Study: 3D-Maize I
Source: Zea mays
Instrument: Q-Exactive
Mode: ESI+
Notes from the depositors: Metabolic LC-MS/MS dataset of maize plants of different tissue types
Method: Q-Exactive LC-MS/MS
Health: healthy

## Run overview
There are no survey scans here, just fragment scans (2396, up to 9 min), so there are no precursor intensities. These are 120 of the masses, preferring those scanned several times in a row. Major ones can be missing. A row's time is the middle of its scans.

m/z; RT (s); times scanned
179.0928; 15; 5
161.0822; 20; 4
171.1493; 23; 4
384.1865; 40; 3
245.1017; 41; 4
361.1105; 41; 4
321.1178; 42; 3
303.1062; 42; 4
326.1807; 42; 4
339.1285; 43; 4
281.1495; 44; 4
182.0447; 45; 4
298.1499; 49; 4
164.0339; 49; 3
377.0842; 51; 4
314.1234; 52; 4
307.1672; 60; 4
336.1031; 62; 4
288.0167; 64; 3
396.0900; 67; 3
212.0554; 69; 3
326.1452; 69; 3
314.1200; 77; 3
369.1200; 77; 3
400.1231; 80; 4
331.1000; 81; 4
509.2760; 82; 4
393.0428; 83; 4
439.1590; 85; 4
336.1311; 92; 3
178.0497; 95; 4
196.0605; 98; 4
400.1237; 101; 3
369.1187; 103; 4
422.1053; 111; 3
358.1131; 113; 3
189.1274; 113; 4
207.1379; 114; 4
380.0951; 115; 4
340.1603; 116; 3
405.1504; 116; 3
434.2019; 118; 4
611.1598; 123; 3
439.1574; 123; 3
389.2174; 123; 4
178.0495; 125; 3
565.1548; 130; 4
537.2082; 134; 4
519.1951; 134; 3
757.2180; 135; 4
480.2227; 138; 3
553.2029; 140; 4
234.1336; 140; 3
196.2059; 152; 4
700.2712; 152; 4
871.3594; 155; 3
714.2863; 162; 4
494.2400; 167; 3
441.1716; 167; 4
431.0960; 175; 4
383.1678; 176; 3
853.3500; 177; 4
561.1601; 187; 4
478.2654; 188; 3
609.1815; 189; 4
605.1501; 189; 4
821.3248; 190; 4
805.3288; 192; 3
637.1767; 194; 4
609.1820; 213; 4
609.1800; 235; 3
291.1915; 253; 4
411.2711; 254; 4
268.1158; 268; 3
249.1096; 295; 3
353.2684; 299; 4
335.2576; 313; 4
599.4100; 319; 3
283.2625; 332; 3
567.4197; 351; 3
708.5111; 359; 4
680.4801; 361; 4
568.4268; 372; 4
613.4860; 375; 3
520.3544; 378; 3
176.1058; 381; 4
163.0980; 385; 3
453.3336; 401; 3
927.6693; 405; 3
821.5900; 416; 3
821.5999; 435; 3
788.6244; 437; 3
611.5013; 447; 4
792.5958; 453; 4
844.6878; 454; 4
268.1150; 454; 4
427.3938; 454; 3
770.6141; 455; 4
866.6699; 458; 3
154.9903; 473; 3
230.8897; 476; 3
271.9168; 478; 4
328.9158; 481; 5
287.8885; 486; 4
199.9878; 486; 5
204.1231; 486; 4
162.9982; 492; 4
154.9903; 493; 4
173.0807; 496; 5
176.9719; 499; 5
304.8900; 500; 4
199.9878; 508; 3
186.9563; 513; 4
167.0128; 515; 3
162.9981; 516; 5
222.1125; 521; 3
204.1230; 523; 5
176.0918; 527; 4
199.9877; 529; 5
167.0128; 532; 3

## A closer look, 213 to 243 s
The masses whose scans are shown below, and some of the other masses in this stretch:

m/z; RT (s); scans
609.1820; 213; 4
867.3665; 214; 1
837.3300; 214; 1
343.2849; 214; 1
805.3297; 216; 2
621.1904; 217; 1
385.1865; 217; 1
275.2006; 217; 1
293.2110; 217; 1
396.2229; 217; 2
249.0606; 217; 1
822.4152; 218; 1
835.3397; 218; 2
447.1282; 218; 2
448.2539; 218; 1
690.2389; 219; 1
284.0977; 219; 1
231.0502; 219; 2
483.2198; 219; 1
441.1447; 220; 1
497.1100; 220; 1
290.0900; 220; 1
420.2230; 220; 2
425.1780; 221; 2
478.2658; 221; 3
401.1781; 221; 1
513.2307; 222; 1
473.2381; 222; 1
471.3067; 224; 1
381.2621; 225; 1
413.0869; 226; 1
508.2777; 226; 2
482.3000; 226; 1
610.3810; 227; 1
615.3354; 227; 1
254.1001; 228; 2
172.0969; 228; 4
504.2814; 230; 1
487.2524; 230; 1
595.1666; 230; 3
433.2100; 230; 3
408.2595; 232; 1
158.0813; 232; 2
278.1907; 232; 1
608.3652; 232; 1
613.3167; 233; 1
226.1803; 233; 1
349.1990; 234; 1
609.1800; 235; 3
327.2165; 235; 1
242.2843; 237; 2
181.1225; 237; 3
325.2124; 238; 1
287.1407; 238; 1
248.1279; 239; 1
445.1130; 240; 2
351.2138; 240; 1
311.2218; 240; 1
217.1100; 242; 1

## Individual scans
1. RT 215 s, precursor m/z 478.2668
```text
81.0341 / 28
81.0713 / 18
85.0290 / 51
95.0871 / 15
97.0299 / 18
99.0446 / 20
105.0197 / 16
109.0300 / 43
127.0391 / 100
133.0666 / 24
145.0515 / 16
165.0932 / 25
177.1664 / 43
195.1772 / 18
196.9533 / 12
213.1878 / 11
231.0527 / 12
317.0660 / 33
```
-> Best ion formula, uncertain: C22H40NO10+. A better scan would help confirm this.

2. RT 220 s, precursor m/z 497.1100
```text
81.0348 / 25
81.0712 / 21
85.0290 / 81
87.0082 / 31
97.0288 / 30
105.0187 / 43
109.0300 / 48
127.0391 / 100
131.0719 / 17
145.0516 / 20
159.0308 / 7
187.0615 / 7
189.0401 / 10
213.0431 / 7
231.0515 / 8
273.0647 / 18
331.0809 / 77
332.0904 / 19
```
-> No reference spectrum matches. No formula scored well. Small ions: 105.0187 C3H5O4+, 97.0288 C5H5O2+, 87.0082 C3H3O3+, 85.0290 C4H5O2+.

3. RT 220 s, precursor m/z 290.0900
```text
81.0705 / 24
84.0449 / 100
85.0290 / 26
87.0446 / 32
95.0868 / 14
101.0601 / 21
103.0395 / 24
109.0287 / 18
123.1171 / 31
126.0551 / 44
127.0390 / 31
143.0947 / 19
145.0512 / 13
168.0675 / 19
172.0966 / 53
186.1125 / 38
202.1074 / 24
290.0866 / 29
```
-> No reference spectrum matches. Ranked ion formulas (unconfirmed): C10H17N3O5P+ 0.15. Small ions: 145.0512 C7H5N4+, 109.0287 C6H5O2+, 103.0395 C4H7O3+, 101.0601 C5H9O2+, 87.0446 C4H7O2+, 85.0290 C4H5O2+, 84.0449 C4H6NO+, 81.0705 C6H9+.

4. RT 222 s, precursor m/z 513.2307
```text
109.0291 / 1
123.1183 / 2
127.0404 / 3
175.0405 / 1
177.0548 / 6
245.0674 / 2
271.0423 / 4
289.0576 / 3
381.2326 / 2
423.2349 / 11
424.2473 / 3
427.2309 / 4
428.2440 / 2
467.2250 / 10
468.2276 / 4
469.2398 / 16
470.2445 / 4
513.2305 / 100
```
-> Best ion formula, uncertain: C23H38NaO11+. Confidence 0.57.
Annotated peaks:
  109.0291 C6H5O2+
  177.0548 C10H9O3+
  245.0674 C10H13O7+
  271.0423 C9H12NaO8+
  423.2349 C21H36NaO7+ (C2H2O4 lost)
  427.2309 C20H36NaO8+ (C3H2O3 lost)
  467.2250 C22H36NaO9+ (CH2O2 lost)
  469.2398 C22H38NaO9+ (CO2 lost)
  513.2305 precursor

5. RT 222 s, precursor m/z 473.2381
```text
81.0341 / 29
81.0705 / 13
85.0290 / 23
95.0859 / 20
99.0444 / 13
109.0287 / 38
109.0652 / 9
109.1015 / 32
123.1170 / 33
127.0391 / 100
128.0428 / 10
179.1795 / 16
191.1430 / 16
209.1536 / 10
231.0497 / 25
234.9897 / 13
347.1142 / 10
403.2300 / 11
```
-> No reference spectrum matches. No formula scored well. Small ions: 123.1170 C9H15+, 109.1015 C8H13+, 109.0652 C7H9O+, 109.0287 C6H5O2+, 99.0444 C5H7O2+, 95.0859 C7H11+, 85.0290 C4H5O2+, 81.0705 C6H9+, 81.0341 C5H5O+.

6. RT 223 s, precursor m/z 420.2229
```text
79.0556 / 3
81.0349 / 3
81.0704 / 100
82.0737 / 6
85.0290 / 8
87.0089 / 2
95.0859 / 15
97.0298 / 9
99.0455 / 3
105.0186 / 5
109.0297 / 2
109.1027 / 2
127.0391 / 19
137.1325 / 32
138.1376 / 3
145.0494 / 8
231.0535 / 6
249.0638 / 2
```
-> C19H34NO9+; most likely C19H30O9 as [M+NH4]+. No structure assigned. Confidence 0.98.
Annotated peaks:
  81.0704 C6H9+
  85.0290 C4H5O2+
  95.0859 C7H11+
  105.0186 C3H5O4+
  127.0391 C6H7O3+
  137.1325 C10H17+
  145.0494 C6H9O4+
Structure candidates for C19H30O9 [M+NH4]+, most likely first:
  C=CC(C)(CCC=C(C)C)OC1OC(COC(=O)CC(=O)O)C(O)C(O)C1O 0.44
  CC(C)=CCCC(C)=CCOC1OC(COC(=O)CC(=O)O)C(O)C(O)C1O 0.33
  other 0.23

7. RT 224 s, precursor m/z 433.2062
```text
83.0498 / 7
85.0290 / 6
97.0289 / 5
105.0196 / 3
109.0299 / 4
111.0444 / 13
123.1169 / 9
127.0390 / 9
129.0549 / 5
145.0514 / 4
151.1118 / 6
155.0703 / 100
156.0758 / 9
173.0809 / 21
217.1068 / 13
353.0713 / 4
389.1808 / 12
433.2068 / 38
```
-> Tentatively 1,4,7,14,17,20-hexaoxacyclohexacosane-8,13,21,26-tetrone, O=C1CCCCC(=O)OCCOCCOC(=O)CCCCC(=O)OCCOCCO1 (C20H32O10, [M+H]+). Confidence 0.64. Class: Carboxylic acids and derivatives.
Annotated peaks:
  83.0498 C5H7O+
  85.0290 C4H5O2+
  97.0289 C5H5O2+
  111.0444 C6H7O2+
  123.1169 C9H15+
  127.0390 C6H7O3+
  129.0549 C6H9O3+
  151.1118 C10H15O+
  155.0703 C8H11O3+
  173.0809 C8H13O4+
  217.1068 C10H17O5+
  389.1808 C18H29O9+ (C2H4O lost)
  433.2068 precursor
Structure candidates for C20H32O10 [M+H]+, most likely first:
  1,4,7,14,17,20-hexaoxacyclohexacosane-8,13,21,26-tetrone, O=C1CCCCC(=O)OCCOCCOC(=O)CCCCC(=O)OCCOCCO1 0.64
  other 0.36

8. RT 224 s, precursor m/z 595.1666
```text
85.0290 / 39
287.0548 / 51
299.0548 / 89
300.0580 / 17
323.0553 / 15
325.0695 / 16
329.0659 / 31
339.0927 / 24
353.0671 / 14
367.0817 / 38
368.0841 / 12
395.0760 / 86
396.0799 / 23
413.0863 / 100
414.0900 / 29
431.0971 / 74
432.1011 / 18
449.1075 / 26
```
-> The ion is C27H31O15+. Confidence 1.00.
Annotated peaks:
  85.0290 C4H5O2+
  287.0548 C15H11O6+
  299.0548 C16H11O6+
  323.0553 C18H11O6+
  329.0659 C17H13O7+
  339.0927 C12H19O11+
  353.0671 C19H13O7+
  367.0817 C20H15O7+
  413.0863 C21H17O9+
  431.0971 C21H19O10+
  449.1075 C21H21O11+

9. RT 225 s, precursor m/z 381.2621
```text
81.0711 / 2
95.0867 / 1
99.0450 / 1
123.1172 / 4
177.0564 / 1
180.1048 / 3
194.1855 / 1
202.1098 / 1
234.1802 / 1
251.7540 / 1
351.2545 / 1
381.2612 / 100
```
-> Best ion formula, uncertain: C20H38NaO5+. Another ion of the same compound would help confirm this.

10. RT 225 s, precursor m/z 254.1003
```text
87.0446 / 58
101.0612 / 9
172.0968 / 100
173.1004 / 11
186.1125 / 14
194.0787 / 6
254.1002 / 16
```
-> Tentatively 2-[acetyl(2-acetyloxyethyl)amino]ethyl acetate, CC(=O)OCCN(CCOC(C)=O)C(C)=O (C10H17NO5, [M+Na]+). Confidence 0.64. Class: Carboxylic acids and derivatives.
Annotated peaks:
  87.0446 C4H7O2+
  172.0968 C8H14NO3+ (C2H3NaO2 lost)
  186.1125 C9H16NO3+ (CHNaO2 lost)
  194.0787 C8H13NNaO3+ (C2H4O2 lost)
  254.1002 precursor
Structure candidates for C10H17NO5 [M+Na]+, most likely first:
  2-[acetyl(2-acetyloxyethyl)amino]ethyl acetate, CC(=O)OCCN(CCOC(C)=O)C(C)=O 0.64
  other 0.36

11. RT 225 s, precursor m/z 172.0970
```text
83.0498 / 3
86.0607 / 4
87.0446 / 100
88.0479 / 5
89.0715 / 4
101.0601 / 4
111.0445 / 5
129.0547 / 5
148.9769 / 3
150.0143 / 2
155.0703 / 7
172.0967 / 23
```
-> The ion is C8H14NO3+. Confidence 0.99.
Annotated peaks:
  87.0446 C4H7O2+ (C4H7NO lost)
  111.0445 C6H7O2+ (C2H7NO lost)
  129.0547 C6H9O3+ (C2H5N lost)
  155.0703 C8H11O3+ (NH3 lost)
  172.0967 precursor

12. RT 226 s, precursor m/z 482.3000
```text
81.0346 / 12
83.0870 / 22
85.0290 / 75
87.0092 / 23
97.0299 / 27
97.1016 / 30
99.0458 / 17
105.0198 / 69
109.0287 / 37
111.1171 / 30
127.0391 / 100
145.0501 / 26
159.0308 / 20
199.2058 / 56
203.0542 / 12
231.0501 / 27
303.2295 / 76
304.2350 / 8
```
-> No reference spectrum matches. No formula scored well. Small ions: 111.1171 C8H15+, 109.0287 C6H5O2+, 97.1016 C7H13+, 85.0290 C4H5O2+.

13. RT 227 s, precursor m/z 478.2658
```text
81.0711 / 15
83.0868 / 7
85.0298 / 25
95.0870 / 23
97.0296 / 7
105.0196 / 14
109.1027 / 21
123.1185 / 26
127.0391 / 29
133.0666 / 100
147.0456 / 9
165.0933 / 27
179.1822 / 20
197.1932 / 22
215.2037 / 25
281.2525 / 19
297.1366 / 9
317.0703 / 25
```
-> Best ion formula, uncertain: C22H40NO10+. A better scan would help confirm this. Much of the strong signal is not assigned to this ion.

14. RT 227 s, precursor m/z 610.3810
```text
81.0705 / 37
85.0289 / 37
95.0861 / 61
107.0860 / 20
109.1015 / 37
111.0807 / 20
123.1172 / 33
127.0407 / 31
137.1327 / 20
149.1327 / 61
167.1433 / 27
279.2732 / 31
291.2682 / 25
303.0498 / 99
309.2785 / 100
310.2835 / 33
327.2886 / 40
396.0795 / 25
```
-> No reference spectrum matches. No formula scored well. Small ions: 149.1327 C11H17+, 137.1327 C10H17+, 123.1172 C9H15+, 111.0807 C7H11O+, 109.1015 C8H13+, 107.0860 C8H11+, 95.0861 C7H11+, 85.0289 C4H5O2+, 81.0705 C6H9+.

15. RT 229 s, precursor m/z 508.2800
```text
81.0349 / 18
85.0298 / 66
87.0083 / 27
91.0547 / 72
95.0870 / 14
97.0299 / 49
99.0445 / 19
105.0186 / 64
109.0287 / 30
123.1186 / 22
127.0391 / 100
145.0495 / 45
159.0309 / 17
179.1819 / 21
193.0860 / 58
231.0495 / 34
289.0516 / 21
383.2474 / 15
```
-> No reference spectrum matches. No formula scored well. Small ions: 109.0287 C6H5O2+, 105.0186 C3H5O4+, 99.0445 C5H7O2+, 91.0547 C7H7+, 87.0083 C3H3O3+.

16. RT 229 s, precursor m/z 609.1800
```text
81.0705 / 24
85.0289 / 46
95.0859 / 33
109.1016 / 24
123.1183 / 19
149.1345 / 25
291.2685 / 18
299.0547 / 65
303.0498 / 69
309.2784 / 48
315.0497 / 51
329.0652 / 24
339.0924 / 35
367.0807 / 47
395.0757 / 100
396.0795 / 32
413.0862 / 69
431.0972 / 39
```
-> The ion is C28H33O15+. Confidence 0.99. Class: Flavonoids.
Annotated peaks:
  81.0705 C6H9+
  85.0289 C4H5O2+
  95.0859 C7H11+
  109.1016 C8H13+
  299.0547 C16H11O6+
  303.0498 C15H11O7+
  315.0497 C16H11O7+
  329.0652 C17H13O7+
  339.0924 C12H19O11+
  367.0807 C20H15O7+
  413.0862 C21H17O9+
  431.0972 C21H19O10+

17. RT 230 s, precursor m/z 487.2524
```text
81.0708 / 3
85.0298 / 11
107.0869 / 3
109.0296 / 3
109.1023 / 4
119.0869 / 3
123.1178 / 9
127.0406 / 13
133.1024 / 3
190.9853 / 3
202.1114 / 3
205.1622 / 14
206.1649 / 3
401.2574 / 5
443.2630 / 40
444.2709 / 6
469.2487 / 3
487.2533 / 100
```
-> Best ion formula, uncertain: C24H39O10+. Another ion of the same compound would help confirm this.

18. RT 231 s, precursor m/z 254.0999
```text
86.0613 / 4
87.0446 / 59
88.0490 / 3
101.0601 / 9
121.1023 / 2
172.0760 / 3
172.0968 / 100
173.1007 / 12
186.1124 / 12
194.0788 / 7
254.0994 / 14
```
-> Tentatively 2-[acetyl(2-acetyloxyethyl)amino]ethyl acetate, CC(=O)OCCN(CCOC(C)=O)C(C)=O (C10H17NO5, [M+Na]+). Confidence 0.65. Class: Carboxylic acids and derivatives.
Annotated peaks:
  87.0446 C4H7O2+
  101.0601 C5H9O2+
  172.0968 C8H14NO3+ (C2H3NaO2 lost)
  186.1124 C9H16NO3+ (CHNaO2 lost)
  194.0788 C8H13NNaO3+ (C2H4O2 lost)
  254.0994 precursor
Structure candidates for C10H17NO5 [M+Na]+, most likely first:
  2-[acetyl(2-acetyloxyethyl)amino]ethyl acetate, CC(=O)OCCN(CCOC(C)=O)C(C)=O 0.65
  other 0.35

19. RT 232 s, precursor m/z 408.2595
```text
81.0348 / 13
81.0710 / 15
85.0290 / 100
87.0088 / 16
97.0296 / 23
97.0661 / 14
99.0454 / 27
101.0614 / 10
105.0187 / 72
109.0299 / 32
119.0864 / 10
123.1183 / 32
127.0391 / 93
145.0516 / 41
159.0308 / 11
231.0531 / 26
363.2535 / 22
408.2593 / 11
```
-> Best ion formula, uncertain: C19H38NO8+. Confidence 0.77.
Annotated peaks:
  81.0710 C6H9+
  85.0290 C4H5O2+
  87.0088 C3H3O3+
  105.0187 C3H5O4+
  119.0864 C9H11+
  127.0391 C6H7O3+
  408.2593 precursor

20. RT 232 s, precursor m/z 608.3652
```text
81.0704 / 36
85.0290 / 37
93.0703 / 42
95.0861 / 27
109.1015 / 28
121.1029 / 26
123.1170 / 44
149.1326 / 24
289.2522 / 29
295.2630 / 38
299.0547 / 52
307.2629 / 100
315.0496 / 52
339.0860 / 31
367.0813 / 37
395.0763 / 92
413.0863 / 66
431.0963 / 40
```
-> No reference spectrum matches. No formula scored well. Small ions: 149.1326 C11H17+, 123.1170 C9H15+, 109.1015 C8H13+, 95.0861 C7H11+, 93.0703 C7H9+, 85.0290 C4H5O2+, 81.0704 C6H9+.

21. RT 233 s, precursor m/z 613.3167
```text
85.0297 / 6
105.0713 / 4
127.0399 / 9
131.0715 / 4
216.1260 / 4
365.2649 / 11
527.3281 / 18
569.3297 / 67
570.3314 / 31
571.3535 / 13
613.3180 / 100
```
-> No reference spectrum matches. No formula scored well. Neutral losses: CO2 to 569.3297. Small ions: 127.0399 C6H7O3+.

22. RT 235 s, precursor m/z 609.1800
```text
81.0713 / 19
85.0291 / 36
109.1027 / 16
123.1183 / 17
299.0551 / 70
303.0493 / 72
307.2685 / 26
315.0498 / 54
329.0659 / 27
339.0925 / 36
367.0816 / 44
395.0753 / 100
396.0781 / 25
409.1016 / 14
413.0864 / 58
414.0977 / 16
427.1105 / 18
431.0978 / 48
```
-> The ion is C28H33O15+. Confidence 0.99.
Annotated peaks:
  85.0291 C4H5O2+
  299.0551 C16H11O6+
  303.0493 C15H11O7+
  315.0498 C16H11O7+
  329.0659 C17H13O7+
  339.0925 C12H19O11+
  367.0816 C20H15O7+
  413.0864 C21H17O9+
  427.1105 C15H23O14+
  431.0978 C21H19O10+

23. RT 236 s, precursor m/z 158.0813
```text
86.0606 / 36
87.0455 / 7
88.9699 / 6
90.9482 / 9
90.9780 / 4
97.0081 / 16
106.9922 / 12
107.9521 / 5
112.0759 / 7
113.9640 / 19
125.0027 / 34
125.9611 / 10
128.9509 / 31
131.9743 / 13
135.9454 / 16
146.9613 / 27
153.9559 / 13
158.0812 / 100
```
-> The ion is C7H12NO3+. Another ion of the same compound would help confirm this. Much of the strong signal is not assigned to this ion.

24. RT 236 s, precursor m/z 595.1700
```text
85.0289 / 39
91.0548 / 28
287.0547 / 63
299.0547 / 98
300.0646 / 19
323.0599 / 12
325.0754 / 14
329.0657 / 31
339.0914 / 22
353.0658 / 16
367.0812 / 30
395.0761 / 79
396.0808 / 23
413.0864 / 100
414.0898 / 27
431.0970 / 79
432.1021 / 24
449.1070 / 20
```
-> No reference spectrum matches. No formula scored well. Small ions: 91.0548 C7H7+, 85.0289 C4H5O2+.

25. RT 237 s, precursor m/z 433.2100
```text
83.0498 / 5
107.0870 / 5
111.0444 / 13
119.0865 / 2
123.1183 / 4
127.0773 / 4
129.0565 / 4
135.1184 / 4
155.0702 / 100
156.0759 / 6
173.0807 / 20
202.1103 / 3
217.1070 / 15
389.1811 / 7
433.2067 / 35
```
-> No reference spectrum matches. No formula scored well. Small ions: 111.0444 C6H7O2+, 83.0498 C5H7O+.

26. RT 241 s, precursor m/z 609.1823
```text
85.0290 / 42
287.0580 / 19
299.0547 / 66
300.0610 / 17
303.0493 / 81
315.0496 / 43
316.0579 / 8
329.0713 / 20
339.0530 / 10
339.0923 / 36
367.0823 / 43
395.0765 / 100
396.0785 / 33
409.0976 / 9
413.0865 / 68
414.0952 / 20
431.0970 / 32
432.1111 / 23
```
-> The ion is C28H33O15+. Confidence 0.99. Class: Flavonoids.
Annotated peaks:
  85.0290 C4H5O2+
  299.0547 C16H11O6+
  303.0493 C15H11O7+
  315.0496 C16H11O7+
  329.0713 C10H17O12+
  339.0923 C12H19O11+
  367.0823 C20H15O7+
  409.0976 C15H21O13+
  413.0865 C21H17O9+
  414.0952 C21H18O9+•
  431.0970 C21H19O10+

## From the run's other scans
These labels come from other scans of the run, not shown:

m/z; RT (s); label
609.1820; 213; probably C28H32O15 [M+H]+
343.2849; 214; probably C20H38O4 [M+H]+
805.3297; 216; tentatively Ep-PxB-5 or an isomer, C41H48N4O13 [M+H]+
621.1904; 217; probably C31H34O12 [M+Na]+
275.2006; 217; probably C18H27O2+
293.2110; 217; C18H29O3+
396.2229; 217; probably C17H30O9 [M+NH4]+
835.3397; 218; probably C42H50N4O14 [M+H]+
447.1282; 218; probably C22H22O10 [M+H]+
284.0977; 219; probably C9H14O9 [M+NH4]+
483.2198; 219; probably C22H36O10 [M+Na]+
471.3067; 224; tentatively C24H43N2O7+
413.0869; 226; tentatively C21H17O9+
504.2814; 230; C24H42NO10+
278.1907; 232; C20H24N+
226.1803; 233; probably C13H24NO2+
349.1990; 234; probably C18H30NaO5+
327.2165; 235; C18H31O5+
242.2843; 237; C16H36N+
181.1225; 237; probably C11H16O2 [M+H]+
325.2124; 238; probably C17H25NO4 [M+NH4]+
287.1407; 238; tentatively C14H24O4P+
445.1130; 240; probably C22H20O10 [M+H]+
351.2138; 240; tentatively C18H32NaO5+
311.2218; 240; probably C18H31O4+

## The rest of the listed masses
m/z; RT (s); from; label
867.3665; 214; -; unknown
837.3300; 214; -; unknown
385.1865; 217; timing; probably [M+H-H2O]+ of the molecule that gives 420.2230 (C19H30O9)
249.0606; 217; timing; probably [M+H-H2O]+ of the molecule that gives 284.0977 (C9H14O9)
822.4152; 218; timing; probably [2M+NH4]+ of the molecule that gives 420.2230 (C19H30O9)
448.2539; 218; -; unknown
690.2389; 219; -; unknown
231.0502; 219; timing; probably [M+H-2H2O]+ of the molecule that gives 284.0977 (C9H14O9)
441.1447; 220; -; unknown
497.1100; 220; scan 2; unknown
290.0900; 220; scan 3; unknown
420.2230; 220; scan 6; probably C19H30O9 [M+NH4]+
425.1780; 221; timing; probably [M+Na]+ of the molecule that gives 420.2230 (C19H30O9)
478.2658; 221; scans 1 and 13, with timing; probably [M+NH4]+ of the molecule that gives 483.2198 (C22H36O10)
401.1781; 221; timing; probably [M+Na]+ of the molecule that gives 396.2229 (C17H30O9)
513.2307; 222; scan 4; tentatively C23H38NaO11+
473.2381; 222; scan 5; unknown
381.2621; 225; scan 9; tentatively C20H38NaO5+
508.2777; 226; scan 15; unknown
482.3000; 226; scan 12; unknown
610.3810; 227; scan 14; unknown
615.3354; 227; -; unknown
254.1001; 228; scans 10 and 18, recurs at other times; tentatively 2-[acetyl(2-acetyloxyethyl)amino]ethyl acetate, C10H17NO5 [M+Na]+, usually a lab contaminant (perhaps background, or a peak's tail)
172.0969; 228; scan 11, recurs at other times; C8H14NO3+ (perhaps background, or a peak's tail)
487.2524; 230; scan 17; tentatively C24H39O10+
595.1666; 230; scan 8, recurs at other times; C27H31O15+ (perhaps background, or a peak's tail)
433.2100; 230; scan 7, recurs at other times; tentatively 1,4,7,14,17,20-hexaoxacyclohexacosane-8,13,21,26-tetrone, C20H32O10 [M+H]+, usually a lab contaminant (perhaps background, or a peak's tail)
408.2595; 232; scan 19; tentatively C19H38NO8+
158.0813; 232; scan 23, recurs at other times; probably C7H12NO3+ (the spectrum may be mixed) (perhaps background, or a peak's tail)
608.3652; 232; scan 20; unknown
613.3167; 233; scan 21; unknown
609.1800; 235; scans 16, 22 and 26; C28H33O15+
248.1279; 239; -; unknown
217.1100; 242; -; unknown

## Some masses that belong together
- At 217 s, 2 masses probably come from one molecule, C17H30O9: 396.2229 [M+NH4]+ and 401.1781 [M+Na]+.
- At 219 s, 3 masses probably come from one molecule, C9H14O9: 284.0977 [M+NH4]+, 249.0606 [M+H-H2O]+ and 231.0502 [M+H-2H2O]+.
- At 219 s, 2 masses probably come from one molecule, C22H36O10: 483.2198 [M+Na]+ and 478.2658 [M+NH4]+.
- At 220 s, 4 masses probably come from one molecule, C19H30O9: 420.2230 [M+NH4]+, 425.1780 [M+Na]+, 385.1865 [M+H-H2O]+ and 822.4152 [2M+NH4]+.